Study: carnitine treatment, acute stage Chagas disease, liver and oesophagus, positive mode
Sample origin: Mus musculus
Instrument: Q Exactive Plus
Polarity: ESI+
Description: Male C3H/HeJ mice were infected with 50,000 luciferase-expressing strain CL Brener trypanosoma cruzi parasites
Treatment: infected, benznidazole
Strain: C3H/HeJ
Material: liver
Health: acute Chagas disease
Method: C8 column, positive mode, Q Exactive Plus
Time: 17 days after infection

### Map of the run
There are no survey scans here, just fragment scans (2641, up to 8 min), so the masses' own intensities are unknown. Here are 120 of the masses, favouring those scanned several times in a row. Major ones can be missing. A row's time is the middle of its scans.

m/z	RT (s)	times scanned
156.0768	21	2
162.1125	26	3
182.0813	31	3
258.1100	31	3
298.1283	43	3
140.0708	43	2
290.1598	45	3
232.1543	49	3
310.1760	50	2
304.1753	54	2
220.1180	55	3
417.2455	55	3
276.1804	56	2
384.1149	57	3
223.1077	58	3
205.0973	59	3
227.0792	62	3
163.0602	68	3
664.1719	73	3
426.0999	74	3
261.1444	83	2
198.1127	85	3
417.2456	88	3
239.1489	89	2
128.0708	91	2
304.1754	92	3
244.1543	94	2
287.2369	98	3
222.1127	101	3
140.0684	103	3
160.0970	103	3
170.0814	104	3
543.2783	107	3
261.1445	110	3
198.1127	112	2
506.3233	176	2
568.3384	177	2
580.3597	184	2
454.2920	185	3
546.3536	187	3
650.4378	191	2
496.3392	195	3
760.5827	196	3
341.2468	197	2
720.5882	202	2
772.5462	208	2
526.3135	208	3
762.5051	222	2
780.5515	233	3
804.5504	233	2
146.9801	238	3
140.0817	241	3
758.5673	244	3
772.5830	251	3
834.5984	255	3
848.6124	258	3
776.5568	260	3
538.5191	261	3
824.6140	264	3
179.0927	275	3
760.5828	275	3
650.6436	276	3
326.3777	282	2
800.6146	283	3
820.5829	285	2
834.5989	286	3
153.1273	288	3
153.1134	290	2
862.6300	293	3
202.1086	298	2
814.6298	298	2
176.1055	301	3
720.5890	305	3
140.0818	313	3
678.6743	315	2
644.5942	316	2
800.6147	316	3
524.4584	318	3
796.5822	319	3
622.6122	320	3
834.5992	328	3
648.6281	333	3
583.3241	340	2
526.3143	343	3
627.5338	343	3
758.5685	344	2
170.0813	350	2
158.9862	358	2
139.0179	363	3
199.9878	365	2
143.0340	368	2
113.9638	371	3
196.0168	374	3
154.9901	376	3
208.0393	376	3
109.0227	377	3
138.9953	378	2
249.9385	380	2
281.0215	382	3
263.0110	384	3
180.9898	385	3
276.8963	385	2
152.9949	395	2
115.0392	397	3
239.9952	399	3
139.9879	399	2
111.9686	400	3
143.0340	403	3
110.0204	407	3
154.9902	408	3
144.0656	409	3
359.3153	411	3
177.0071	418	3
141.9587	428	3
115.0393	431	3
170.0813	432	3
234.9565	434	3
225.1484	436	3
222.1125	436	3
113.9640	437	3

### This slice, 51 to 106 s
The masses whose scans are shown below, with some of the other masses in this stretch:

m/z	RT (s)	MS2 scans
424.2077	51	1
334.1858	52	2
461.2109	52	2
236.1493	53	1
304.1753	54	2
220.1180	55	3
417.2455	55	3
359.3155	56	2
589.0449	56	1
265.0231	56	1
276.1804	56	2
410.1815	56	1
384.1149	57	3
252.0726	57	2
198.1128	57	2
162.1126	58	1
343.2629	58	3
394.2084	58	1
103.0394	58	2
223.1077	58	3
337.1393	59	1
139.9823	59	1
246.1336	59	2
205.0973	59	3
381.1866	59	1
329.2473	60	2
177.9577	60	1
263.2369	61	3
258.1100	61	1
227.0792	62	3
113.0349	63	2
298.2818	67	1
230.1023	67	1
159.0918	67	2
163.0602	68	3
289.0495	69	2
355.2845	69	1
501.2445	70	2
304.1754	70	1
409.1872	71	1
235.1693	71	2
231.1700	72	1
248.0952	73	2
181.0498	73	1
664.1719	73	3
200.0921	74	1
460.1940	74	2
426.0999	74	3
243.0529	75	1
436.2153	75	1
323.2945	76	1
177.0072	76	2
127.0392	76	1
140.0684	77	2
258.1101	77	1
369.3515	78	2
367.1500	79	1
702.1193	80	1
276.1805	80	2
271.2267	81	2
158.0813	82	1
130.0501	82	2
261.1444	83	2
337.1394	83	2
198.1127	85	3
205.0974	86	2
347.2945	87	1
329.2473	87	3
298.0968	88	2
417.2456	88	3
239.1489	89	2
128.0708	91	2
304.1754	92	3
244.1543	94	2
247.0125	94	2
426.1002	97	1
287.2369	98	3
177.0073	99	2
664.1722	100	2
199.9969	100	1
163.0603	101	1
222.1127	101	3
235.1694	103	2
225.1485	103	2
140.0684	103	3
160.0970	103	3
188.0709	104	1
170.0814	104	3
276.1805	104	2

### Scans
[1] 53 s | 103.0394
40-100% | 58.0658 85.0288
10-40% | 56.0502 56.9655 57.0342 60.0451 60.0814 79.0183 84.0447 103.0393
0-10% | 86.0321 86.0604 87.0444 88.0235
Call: Ion C4H7O3+, likely [M+H]+ of C4H6O3; structure open.

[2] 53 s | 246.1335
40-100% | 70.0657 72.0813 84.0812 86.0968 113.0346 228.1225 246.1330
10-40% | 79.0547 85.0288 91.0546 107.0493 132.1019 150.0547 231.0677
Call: Ion formula probably C11H20NO5+. This ion alone may not settle the call.
Peak formulas, by exact mass: 70.0657 = C4H8N+; 72.0813 = C4H10N+; 79.0547 = C6H7+; 84.0812 = C5H10N+; 85.0288 = C4H5O2+; 86.0968 = C5H12N+; 91.0546 = C7H7+; 107.0493 = C7H7O+; 132.1019 = C6H14NO2+; 150.0547 = C8H8NO2+; 228.1225 = C11H18NO4+ (H2O lost); 246.1330 = C11H20NO5+ (precursor)

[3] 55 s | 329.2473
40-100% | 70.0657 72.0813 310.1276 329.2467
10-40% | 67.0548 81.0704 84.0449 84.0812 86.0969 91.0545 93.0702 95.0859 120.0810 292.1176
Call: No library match. Formula: undetermined. By mass alone: 120.0810 C8H10N+, 95.0859 C7H11+, 93.0702 C7H9+, 91.0545 C7H7+, 86.0969 C5H12N+, 84.0812 C5H10N+, 84.0449 C4H6NO+, 81.0704 C6H9+, 72.0813 C4H10N+, 70.0657 C4H8N+, 67.0548 C5H7+. Possible markers: 120.0810 (phenylalanine immonium), 91.0545 (benzyl or tropylium), 86.0969 (leucine or isoleucine immonium).

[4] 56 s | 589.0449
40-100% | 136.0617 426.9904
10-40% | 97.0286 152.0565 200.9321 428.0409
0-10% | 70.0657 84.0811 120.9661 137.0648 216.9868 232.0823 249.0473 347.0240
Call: Ion formula probably C15H24N2NaO17P2+.
Peak formulas, by exact mass: 70.0657 = C4H8N+; 84.0811 = C5H10N+; 97.0286 = C5H5O2+; 136.0617 = C4H10NO4+; 152.0565 = C4H10NO5+; 232.0823 = C9H14NO6+
Candidates for C15H24N2O17P2 [M+Na]+, with the chance of each: Uridine diphosphate glucose, O=c1nc(O)ccn1C1OC(COP(=O)(O)OP(=O)(O)OC2OC(CO)C(O)C(O)C2O)C(O)C1O, p=0.27; O=c1ccn(C2OC(COP(=O)(O)OP(=O)(O)OC3OC(C(O)CO)C(O)C3O)C(O)C2O)c(=O)[nH]1, p=0.03; other, p=0.70

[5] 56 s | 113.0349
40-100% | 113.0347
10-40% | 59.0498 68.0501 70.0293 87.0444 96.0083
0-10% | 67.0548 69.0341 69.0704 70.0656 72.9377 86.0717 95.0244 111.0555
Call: [M+H]+ of C4H4N2O2; best candidate, uncertain: Uracil, O=c1cc[nH]c(=O)[nH]1. Class: Diazines.
Peak formulas, by exact mass: 70.0293 = C3H4NO+ (HNCO lost); 95.0244 = C4H3N2O+ (H2O lost); 96.0083 = C4H2NO2+ (NH3 lost); 113.0347 = C4H5N2O2+ (precursor)
Candidates for C4H4N2O2 [M+H]+, with the chance of each: Uracil, O=c1cc[nH]c(=O)[nH]1, p=0.57; other, p=0.43

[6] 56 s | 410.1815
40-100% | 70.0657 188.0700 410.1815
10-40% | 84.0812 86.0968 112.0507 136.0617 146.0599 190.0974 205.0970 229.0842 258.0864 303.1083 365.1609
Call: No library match. Formula: undetermined. Losses from the precursor: CH3NO to 365.1609. By mass alone: 112.0507 C4H6N3O+, 86.0968 C5H12N+, 84.0812 C5H10N+, 70.0657 C4H8N+. Possible markers: 86.0968 (leucine or isoleucine immonium), 84.0812 (lysine or pipecolate immonium), 70.0657 (proline immonium).

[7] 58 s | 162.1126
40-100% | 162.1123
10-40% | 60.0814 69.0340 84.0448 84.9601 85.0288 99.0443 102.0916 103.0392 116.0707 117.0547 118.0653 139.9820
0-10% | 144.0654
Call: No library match. Formula: undetermined. Losses from the precursor: C2H7N to 117.0547, C2H6O to 116.0707, C3H9N to 103.0392, C2H4O2 to 102.0916. By mass alone: 117.0547 C5H9O3+, 116.0707 C5H10NO2+, 103.0392 C4H7O3+, 102.0916 C5H12NO+, 60.0814 C3H10N+.

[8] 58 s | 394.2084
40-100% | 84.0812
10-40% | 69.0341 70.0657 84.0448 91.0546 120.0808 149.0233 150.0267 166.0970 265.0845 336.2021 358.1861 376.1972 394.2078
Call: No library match. Formula candidates: C18H28N5O5+ 0.45. By mass alone: 166.0970 C8H12N3O+, 120.0808 C8H10N+, 91.0546 C7H7+, 84.0812 C5H10N+, 84.0448 C4H6NO+, 70.0657 C4H8N+, 69.0341 C4H5O+. Possible markers: 120.0808 (phenylalanine immonium), 91.0546 (benzyl or tropylium), 84.0812 (lysine or pipecolate immonium).

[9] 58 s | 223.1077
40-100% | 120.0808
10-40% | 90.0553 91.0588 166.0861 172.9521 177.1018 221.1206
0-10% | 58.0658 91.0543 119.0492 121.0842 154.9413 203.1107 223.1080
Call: [M+H]+ of C11H14N2O3; a weak lead is Glycyl-phenylalanine, NCC(=O)NC(Cc1ccccc1)C(=O)O or something close to it. Class: Carboxylic acids and derivatives.
Peak formulas, by exact mass: 58.0658 = C3H8N+; 90.0553 = C3H8NO2+; 91.0543 = C7H7+; 119.0492 = C8H7O+; 120.0808 = C8H10N+; 166.0861 = C9H12NO2+ (C2H3NO lost); 177.1018 = C10H13N2O+ (CH2O2 lost); 223.1080 = C11H15N2O3+ (precursor)

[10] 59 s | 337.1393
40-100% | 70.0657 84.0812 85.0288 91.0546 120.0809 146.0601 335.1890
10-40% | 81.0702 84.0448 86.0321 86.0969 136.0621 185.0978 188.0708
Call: Ion formula probably C16H21N2O6+.
Peak formulas, by exact mass: 70.0657 = C4H8N+; 81.0702 = C6H9+; 84.0448 = C4H6NO+; 84.0812 = C5H10N+; 85.0288 = C4H5O2+; 86.0969 = C5H12N+; 91.0546 = C7H7+; 120.0809 = C8H10N+; 146.0601 = C9H8NO+; 188.0708 = C11H10NO2+

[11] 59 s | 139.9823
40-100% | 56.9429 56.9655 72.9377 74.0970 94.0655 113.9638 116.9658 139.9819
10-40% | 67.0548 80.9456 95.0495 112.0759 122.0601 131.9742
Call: Reads as inorganic or metal-containing ion. A better scan would help confirm this.

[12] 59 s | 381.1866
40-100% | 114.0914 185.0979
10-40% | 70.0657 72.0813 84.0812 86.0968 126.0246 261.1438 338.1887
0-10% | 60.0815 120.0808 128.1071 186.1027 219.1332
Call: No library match. Formula: undetermined. By mass alone: 120.0808 C8H10N+, 86.0968 C5H12N+, 84.0812 C5H10N+, 72.0813 C4H10N+, 70.0657 C4H8N+, 60.0815 C3H10N+. Possible markers: 70.0657 (proline immonium).

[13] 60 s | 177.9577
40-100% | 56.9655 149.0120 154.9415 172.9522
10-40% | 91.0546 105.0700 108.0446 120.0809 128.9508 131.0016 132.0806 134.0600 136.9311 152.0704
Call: Reads as metal adduct ion.

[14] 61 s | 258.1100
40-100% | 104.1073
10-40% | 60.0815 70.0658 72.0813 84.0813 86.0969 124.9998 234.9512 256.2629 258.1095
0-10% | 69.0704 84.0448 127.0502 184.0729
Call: Ion formula C8H21NO6P+; adduct and structure open.
Peak formulas, by exact mass: 60.0815 = C3H10N+; 69.0704 = C5H9+; 70.0658 = C4H8N+; 72.0813 = C4H10N+; 84.0448 = C4H6NO+; 84.0813 = C5H10N+; 86.0969 = C5H12N+; 104.1073 = C5H14NO+; 124.9998 = C2H6O4P+; 184.0729 = C5H15NO4P+ (C3H6O2 lost); 258.1095 = C8H21NO6P+ (precursor)

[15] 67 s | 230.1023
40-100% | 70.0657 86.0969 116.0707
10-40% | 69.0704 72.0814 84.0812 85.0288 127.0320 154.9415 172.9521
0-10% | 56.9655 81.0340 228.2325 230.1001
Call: Ion formula C10H16NO5+; adduct and structure open. This ion alone may not settle the call.
Peak formulas, by exact mass: 69.0704 = C5H9+; 70.0657 = C4H8N+; 72.0814 = C4H10N+; 81.0340 = C5H5O+; 84.0812 = C5H10N+; 85.0288 = C4H5O2+; 86.0969 = C5H12N+; 116.0707 = C5H10NO2+; 230.1001 = C10H16NO5+ (precursor)

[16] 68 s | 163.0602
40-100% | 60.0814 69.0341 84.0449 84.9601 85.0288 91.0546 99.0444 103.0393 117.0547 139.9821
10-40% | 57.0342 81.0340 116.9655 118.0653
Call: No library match. Formula: undetermined. Losses from the precursor: CH2O2 to 117.0547, C2H4O2 to 103.0393, CH2O2 + H2O to 99.0444. By mass alone: 117.0547 C5H9O3+, 103.0393 C4H7O3+, 99.0444 C5H7O2+, 85.0288 C4H5O2+, 84.0449 C4H6NO+, 69.0341 C4H5O+, 57.0342 C3H5O+. Possible markers: 85.0288 (the acylcarnitine marker), 84.0449 (glutamate or glutamine fragment).

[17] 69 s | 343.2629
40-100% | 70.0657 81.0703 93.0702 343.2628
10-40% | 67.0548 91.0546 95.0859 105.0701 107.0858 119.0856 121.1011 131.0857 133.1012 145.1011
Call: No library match. Formula: undetermined. By mass alone: 145.1011 C11H13+, 133.1012 C10H13+, 131.0857 C10H11+, 121.1011 C9H13+, 119.0856 C9H11+, 107.0858 C8H11+, 105.0701 C8H9+, 95.0859 C7H11+, 93.0702 C7H9+, 91.0546 C7H7+, 81.0703 C6H9+, 70.0657 C4H8N+, 67.0548 C5H7+. Possible markers: 91.0546 (benzyl or tropylium), 70.0657 (proline immonium).

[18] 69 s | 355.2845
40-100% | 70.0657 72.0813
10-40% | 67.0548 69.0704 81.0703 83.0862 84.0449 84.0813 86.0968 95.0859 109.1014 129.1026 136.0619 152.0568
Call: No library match. Formula: undetermined. By mass alone: 129.1026 C6H13N2O+, 109.1014 C8H13+, 95.0859 C7H11+, 86.0968 C5H12N+, 84.0813 C5H10N+, 84.0449 C4H6NO+, 83.0862 C6H11+, 81.0703 C6H9+, 72.0813 C4H10N+, 70.0657 C4H8N+, 69.0704 C5H9+, 67.0548 C5H7+. Possible markers: 86.0968 (leucine or isoleucine immonium), 84.0813 (lysine or pipecolate immonium), 84.0449 (glutamate or glutamine fragment).

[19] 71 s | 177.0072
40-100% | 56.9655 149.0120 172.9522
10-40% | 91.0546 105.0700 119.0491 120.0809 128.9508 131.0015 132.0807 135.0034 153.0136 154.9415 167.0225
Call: Reads as iron adduct ion (FeC2H9N4O2+).

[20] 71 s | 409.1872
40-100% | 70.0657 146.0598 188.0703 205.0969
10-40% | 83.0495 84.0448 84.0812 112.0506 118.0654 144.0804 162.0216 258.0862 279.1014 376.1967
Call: Ion C22H25N4O4+, likely [M+H]+ of C22H24N4O4; structure open.
Peak formulas, by exact mass: 70.0657 = C4H8N+; 83.0495 = C5H7O+; 84.0448 = C4H6NO+; 84.0812 = C5H10N+; 112.0506 = C4H6N3O+; 118.0654 = C8H8N+; 144.0804 = C10H10N+; 146.0598 = C9H8NO+; 188.0703 = C11H10NO2+; 205.0969 = C11H13N2O2+; 279.1014 = C18H15O3+
Candidates for C22H24N4O4 [M+H]+, with the chance of each: NC(Cc1ccccc1)C(=O)NCC(=O)NC(Cc1c[nH]c2ccccc12)C(=O)O, p=0.21; NC(CCC(=O)Nc1ccccc1)C(=O)NC(Cc1c[nH]c2ccccc12)C(=O)O (in silico), p=0.03; other, p=0.76

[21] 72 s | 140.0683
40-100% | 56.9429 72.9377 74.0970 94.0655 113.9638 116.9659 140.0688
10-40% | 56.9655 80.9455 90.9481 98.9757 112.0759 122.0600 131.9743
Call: Reads as inorganic or metal-containing ion. A better scan would help confirm this.

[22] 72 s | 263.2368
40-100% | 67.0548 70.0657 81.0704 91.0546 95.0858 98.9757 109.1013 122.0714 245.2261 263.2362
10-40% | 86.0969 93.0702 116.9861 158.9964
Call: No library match. Formula: undetermined. Losses from the precursor: H2O to 245.2261. By mass alone: 109.1013 C8H13+, 95.0858 C7H11+, 93.0702 C7H9+, 91.0546 C7H7+, 81.0704 C6H9+, 67.0548 C5H7+. Possible markers: 91.0546 (benzyl or tropylium).

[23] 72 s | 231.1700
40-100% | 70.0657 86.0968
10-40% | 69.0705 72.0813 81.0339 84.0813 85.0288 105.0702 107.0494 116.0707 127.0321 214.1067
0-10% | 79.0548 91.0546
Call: Ion formula C11H23N2O3+; adduct and structure open.
Peak formulas, by exact mass: 69.0705 = C5H9+; 70.0657 = C4H8N+; 72.0813 = C4H10N+; 79.0548 = C6H7+; 81.0339 = C5H5O+; 84.0813 = C5H10N+; 85.0288 = C4H5O2+; 86.0968 = C5H12N+; 91.0546 = C7H7+; 105.0702 = C8H9+; 107.0494 = C7H7O+; 116.0707 = C5H10NO2+

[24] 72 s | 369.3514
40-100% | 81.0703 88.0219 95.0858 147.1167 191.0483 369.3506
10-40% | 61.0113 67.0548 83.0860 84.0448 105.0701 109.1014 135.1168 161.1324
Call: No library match. Formula: undetermined. By mass alone: 161.1324 C12H17+, 147.1167 C11H15+, 135.1168 C10H15+, 109.1014 C8H13+, 105.0701 C8H9+, 95.0858 C7H11+, 84.0448 C4H6NO+, 83.0860 C6H11+, 81.0703 C6H9+, 67.0548 C5H7+. Possible markers: 84.0448 (glutamate or glutamine fragment).

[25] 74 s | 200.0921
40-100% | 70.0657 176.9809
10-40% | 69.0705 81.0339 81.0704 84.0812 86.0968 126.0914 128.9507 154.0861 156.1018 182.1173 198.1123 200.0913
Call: Ion formula probably C9H14NO4+. This ion alone may not settle the call.
Peak formulas, by exact mass: 69.0705 = C5H9+; 70.0657 = C4H8N+; 81.0339 = C5H5O+; 81.0704 = C6H9+; 84.0812 = C5H10N+; 86.0968 = C5H12N+; 126.0914 = C7H12NO+ (C2H2O3 lost); 154.0861 = C8H12NO2+ (CH2O2 lost); 156.1018 = C8H14NO2+ (CO2 lost); 200.0913 = C9H14NO4+ (precursor)

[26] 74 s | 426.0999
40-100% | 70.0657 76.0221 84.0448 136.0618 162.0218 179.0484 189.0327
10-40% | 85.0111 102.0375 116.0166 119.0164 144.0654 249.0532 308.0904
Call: Ion C14H24N3O8S2+, likely [M+H]+ of C14H23N3O8S2; structure open.
Peak formulas, by exact mass: 70.0657 = C4H8N+; 76.0221 = C2H6NS+; 84.0448 = C4H6NO+; 85.0111 = C4H5S+; 102.0375 = C4H8NS+; 116.0166 = C4H6NOS+; 119.0164 = C4H7O2S+; 144.0654 = C6H10NO3+; 162.0218 = C5H8NO3S+; 179.0484 = C5H11N2O3S+; 189.0327 = C6H9N2O3S+; 308.0904 = C10H18N3O6S+
Candidates for C14H23N3O8S2 [M+H]+, with the chance of each: CSC(CC(=O)O)SCC(NC(=O)CCC(N)C(=O)O)C(=O)NCC(=O)O (in silico), p=0.22; other, p=0.78

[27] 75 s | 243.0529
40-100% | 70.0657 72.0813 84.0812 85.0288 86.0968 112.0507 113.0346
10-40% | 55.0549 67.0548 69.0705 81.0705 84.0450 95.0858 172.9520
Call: Ion formula probably C11H12KN2O2+. This ion alone may not settle the call.
Peak formulas, by exact mass: 55.0549 = C4H7+; 67.0548 = C5H7+; 69.0705 = C5H9+; 70.0657 = C4H8N+; 81.0705 = C6H9+; 84.0450 = C4H6NO+; 84.0812 = C5H10N+; 85.0288 = C4H5O2+; 95.0858 = C7H11+; 113.0346 = C4H5N2O2+

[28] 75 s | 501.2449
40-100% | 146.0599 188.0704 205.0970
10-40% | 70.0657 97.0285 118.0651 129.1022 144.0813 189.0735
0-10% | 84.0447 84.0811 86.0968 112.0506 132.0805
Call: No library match. Formula: undetermined. By mass alone: 144.0813 C10H10N+, 132.0805 C9H10N+, 118.0651 C8H8N+, 112.0506 C4H6N3O+, 86.0968 C5H12N+, 84.0811 C5H10N+, 84.0447 C4H6NO+, 70.0657 C4H8N+. Possible markers: 70.0657 (proline immonium).

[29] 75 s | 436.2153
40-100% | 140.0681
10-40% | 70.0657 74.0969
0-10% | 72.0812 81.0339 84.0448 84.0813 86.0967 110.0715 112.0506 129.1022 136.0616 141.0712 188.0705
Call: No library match. Formula: undetermined. By mass alone: 84.0813 C5H10N+, 84.0448 C4H6NO+, 74.0969 C4H12N+, 70.0657 C4H8N+. Possible markers: 70.0657 (proline immonium).

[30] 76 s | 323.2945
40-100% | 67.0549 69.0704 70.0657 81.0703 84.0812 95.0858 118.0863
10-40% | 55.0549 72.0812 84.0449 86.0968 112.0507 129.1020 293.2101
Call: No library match. Formula: undetermined. By mass alone: 118.0863 C5H12NO2+, 112.0507 C4H6N3O+, 95.0858 C7H11+, 86.0968 C5H12N+, 84.0812 C5H10N+, 84.0449 C4H6NO+, 81.0703 C6H9+, 72.0812 C4H10N+, 70.0657 C4H8N+, 69.0704 C5H9+, 67.0549 C5H7+, 55.0549 C4H7+. Possible markers: 86.0968 (leucine or isoleucine immonium), 84.0812 (lysine or pipecolate immonium), 84.0449 (glutamate or glutamine fragment).

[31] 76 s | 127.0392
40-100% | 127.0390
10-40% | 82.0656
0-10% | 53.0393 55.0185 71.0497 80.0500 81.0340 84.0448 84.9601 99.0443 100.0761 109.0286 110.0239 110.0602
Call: Ion formula probably C6H7O3+.

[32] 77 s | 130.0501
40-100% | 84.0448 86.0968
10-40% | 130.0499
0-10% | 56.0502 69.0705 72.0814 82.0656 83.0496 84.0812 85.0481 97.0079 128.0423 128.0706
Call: Ion formula C5H8NO3+; adduct and structure open. Much of the strong signal is not assigned to this ion.

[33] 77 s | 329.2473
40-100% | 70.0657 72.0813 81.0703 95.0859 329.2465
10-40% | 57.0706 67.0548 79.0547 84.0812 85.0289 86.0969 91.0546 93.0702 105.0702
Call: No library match. Formula: undetermined. By mass alone: 105.0702 C8H9+, 95.0859 C7H11+, 93.0702 C7H9+, 91.0546 C7H7+, 86.0969 C5H12N+, 85.0289 C4H5O2+, 84.0812 C5H10N+, 81.0703 C6H9+, 79.0547 C6H7+, 72.0813 C4H10N+, 70.0657 C4H8N+, 67.0548 C5H7+, 57.0706 C4H9+. Possible markers: 91.0546 (benzyl or tropylium), 86.0969 (leucine or isoleucine immonium), 84.0812 (lysine or pipecolate immonium).

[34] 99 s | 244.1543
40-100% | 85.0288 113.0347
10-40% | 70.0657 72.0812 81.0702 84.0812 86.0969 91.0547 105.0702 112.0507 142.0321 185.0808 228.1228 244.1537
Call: Ion formula C12H22NO4+; adduct and structure open. Class: Fatty Acyls.
Peak formulas, by exact mass: 70.0657 = C4H8N+; 72.0812 = C4H10N+; 81.0702 = C6H9+; 84.0812 = C5H10N+; 85.0288 = C4H5O2+; 86.0969 = C5H12N+; 91.0547 = C7H7+; 105.0702 = C8H9+; 185.0808 = C9H13O4+ (C3H9N lost); 228.1228 = C11H18NO4+ (CH4 lost); 244.1537 = C12H22NO4+ (precursor)

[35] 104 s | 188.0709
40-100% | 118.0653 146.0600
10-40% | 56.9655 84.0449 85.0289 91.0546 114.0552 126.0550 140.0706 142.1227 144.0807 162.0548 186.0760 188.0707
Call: Ion formula C11H10NO2+; adduct and structure open. May be an in-source fragment.
Peak formulas, by exact mass: 84.0449 = C4H6NO+; 85.0289 = C4H5O2+; 91.0546 = C7H7+ (C4H3NO2 lost); 118.0653 = C8H8N+ (C3H2O2 lost); 144.0807 = C10H10N+ (CO2 lost); 146.0600 = C9H8NO+ (C2H2O lost); 162.0548 = C9H8NO2+ (C2H2 lost); 188.0707 = C11H10NO2+ (precursor)

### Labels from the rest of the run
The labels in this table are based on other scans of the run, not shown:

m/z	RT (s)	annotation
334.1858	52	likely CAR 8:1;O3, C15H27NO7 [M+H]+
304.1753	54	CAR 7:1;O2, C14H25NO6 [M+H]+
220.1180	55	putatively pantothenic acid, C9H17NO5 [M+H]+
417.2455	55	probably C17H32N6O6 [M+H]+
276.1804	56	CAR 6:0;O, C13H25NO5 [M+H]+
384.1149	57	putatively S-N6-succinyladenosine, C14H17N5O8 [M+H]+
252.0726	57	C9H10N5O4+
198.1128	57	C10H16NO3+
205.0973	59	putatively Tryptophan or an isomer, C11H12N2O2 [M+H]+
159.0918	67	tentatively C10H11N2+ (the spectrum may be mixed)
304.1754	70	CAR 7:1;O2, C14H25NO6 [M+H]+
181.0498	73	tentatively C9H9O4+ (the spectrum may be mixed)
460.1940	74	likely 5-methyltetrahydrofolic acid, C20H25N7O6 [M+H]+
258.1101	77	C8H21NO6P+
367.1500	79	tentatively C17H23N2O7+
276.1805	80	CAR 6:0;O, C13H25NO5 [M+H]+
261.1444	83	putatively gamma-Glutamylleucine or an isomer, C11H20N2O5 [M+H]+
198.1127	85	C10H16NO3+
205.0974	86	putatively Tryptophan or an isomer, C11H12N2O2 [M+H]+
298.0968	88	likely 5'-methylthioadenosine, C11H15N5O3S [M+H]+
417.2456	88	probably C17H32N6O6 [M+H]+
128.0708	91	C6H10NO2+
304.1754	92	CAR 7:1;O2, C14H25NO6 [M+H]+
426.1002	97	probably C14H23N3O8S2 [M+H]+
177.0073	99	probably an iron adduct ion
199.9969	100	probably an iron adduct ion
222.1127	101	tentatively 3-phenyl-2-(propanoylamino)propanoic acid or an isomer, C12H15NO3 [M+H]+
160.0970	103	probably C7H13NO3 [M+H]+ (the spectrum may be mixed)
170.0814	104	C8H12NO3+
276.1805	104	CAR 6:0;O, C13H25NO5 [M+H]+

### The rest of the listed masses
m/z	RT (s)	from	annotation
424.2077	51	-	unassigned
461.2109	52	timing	probably [2M+Na]+ of the molecule that gives 220.1180 (putatively pantothenic acid)
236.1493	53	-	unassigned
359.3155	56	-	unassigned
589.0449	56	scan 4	tentatively C15H24N2NaO17P2+
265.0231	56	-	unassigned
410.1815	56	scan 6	unassigned
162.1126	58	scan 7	unassigned
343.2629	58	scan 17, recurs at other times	unassigned (perhaps background, or a peak's tail)
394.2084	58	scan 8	unassigned
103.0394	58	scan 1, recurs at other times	probably C4H6O3 [M+H]+ (perhaps background, or a peak's tail)
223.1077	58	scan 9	tentatively Glycyl-phenylalanine or an isomer, C11H14N2O3 [M+H]+
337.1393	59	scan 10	tentatively C16H21N2O6+
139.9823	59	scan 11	probably an inorganic or metal-containing ion
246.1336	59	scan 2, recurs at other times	tentatively C11H20NO5+ (perhaps background, or a peak's tail)
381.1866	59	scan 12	unassigned
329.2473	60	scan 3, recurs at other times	unassigned (perhaps background, or a peak's tail)
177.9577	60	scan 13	probably a metal adduct ion
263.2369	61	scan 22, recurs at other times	unassigned (perhaps background, or a peak's tail)
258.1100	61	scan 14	C8H21NO6P+
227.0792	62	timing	probably [M+Na]+ of the molecule that gives 205.0973 (putatively Tryptophan or an isomer)
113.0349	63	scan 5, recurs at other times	tentatively Uracil, C4H4N2O2 [M+H]+ (perhaps background, or a peak's tail)
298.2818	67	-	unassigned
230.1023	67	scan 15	probably C10H16NO5+
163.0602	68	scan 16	unassigned
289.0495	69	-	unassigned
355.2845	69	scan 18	unassigned
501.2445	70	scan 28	unassigned
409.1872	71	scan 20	probably C22H24N4O4 [M+H]+
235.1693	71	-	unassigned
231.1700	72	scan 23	C11H23N2O3+
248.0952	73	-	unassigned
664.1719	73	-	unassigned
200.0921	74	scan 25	tentatively C9H14NO4+
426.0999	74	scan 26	probably C14H23N3O8S2 [M+H]+
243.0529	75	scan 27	tentatively C11H12KN2O2+
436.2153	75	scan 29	unassigned
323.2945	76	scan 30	unassigned
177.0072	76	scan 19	probably an iron adduct ion
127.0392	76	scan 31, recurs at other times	tentatively C6H7O3+ (perhaps background, or a peak's tail)
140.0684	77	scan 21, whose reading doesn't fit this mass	unassigned
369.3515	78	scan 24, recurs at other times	unassigned (perhaps background, or a peak's tail)
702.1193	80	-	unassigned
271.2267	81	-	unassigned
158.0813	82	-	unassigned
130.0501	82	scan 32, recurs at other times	probably C5H8NO3+ (the spectrum may be mixed) (perhaps background, or a peak's tail)
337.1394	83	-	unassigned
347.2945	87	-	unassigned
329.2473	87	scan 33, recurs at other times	unassigned (perhaps background, or a peak's tail)
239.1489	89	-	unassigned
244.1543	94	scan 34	C12H22NO4+
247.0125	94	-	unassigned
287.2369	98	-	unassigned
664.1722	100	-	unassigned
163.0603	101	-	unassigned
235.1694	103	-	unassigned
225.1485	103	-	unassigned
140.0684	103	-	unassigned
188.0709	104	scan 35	C11H10NO2+

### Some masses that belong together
- At 55 s, 2 masses probably come from one molecule, putatively pantothenic acid (C9H17NO5): 220.1180 [M+H]+ and 461.2109 [2M+Na]+.
- At 59 s, 2 masses probably come from one molecule, putatively Tryptophan or an isomer (C11H12N2O2): 205.0973 [M+H]+ and 227.0792 [M+Na]+.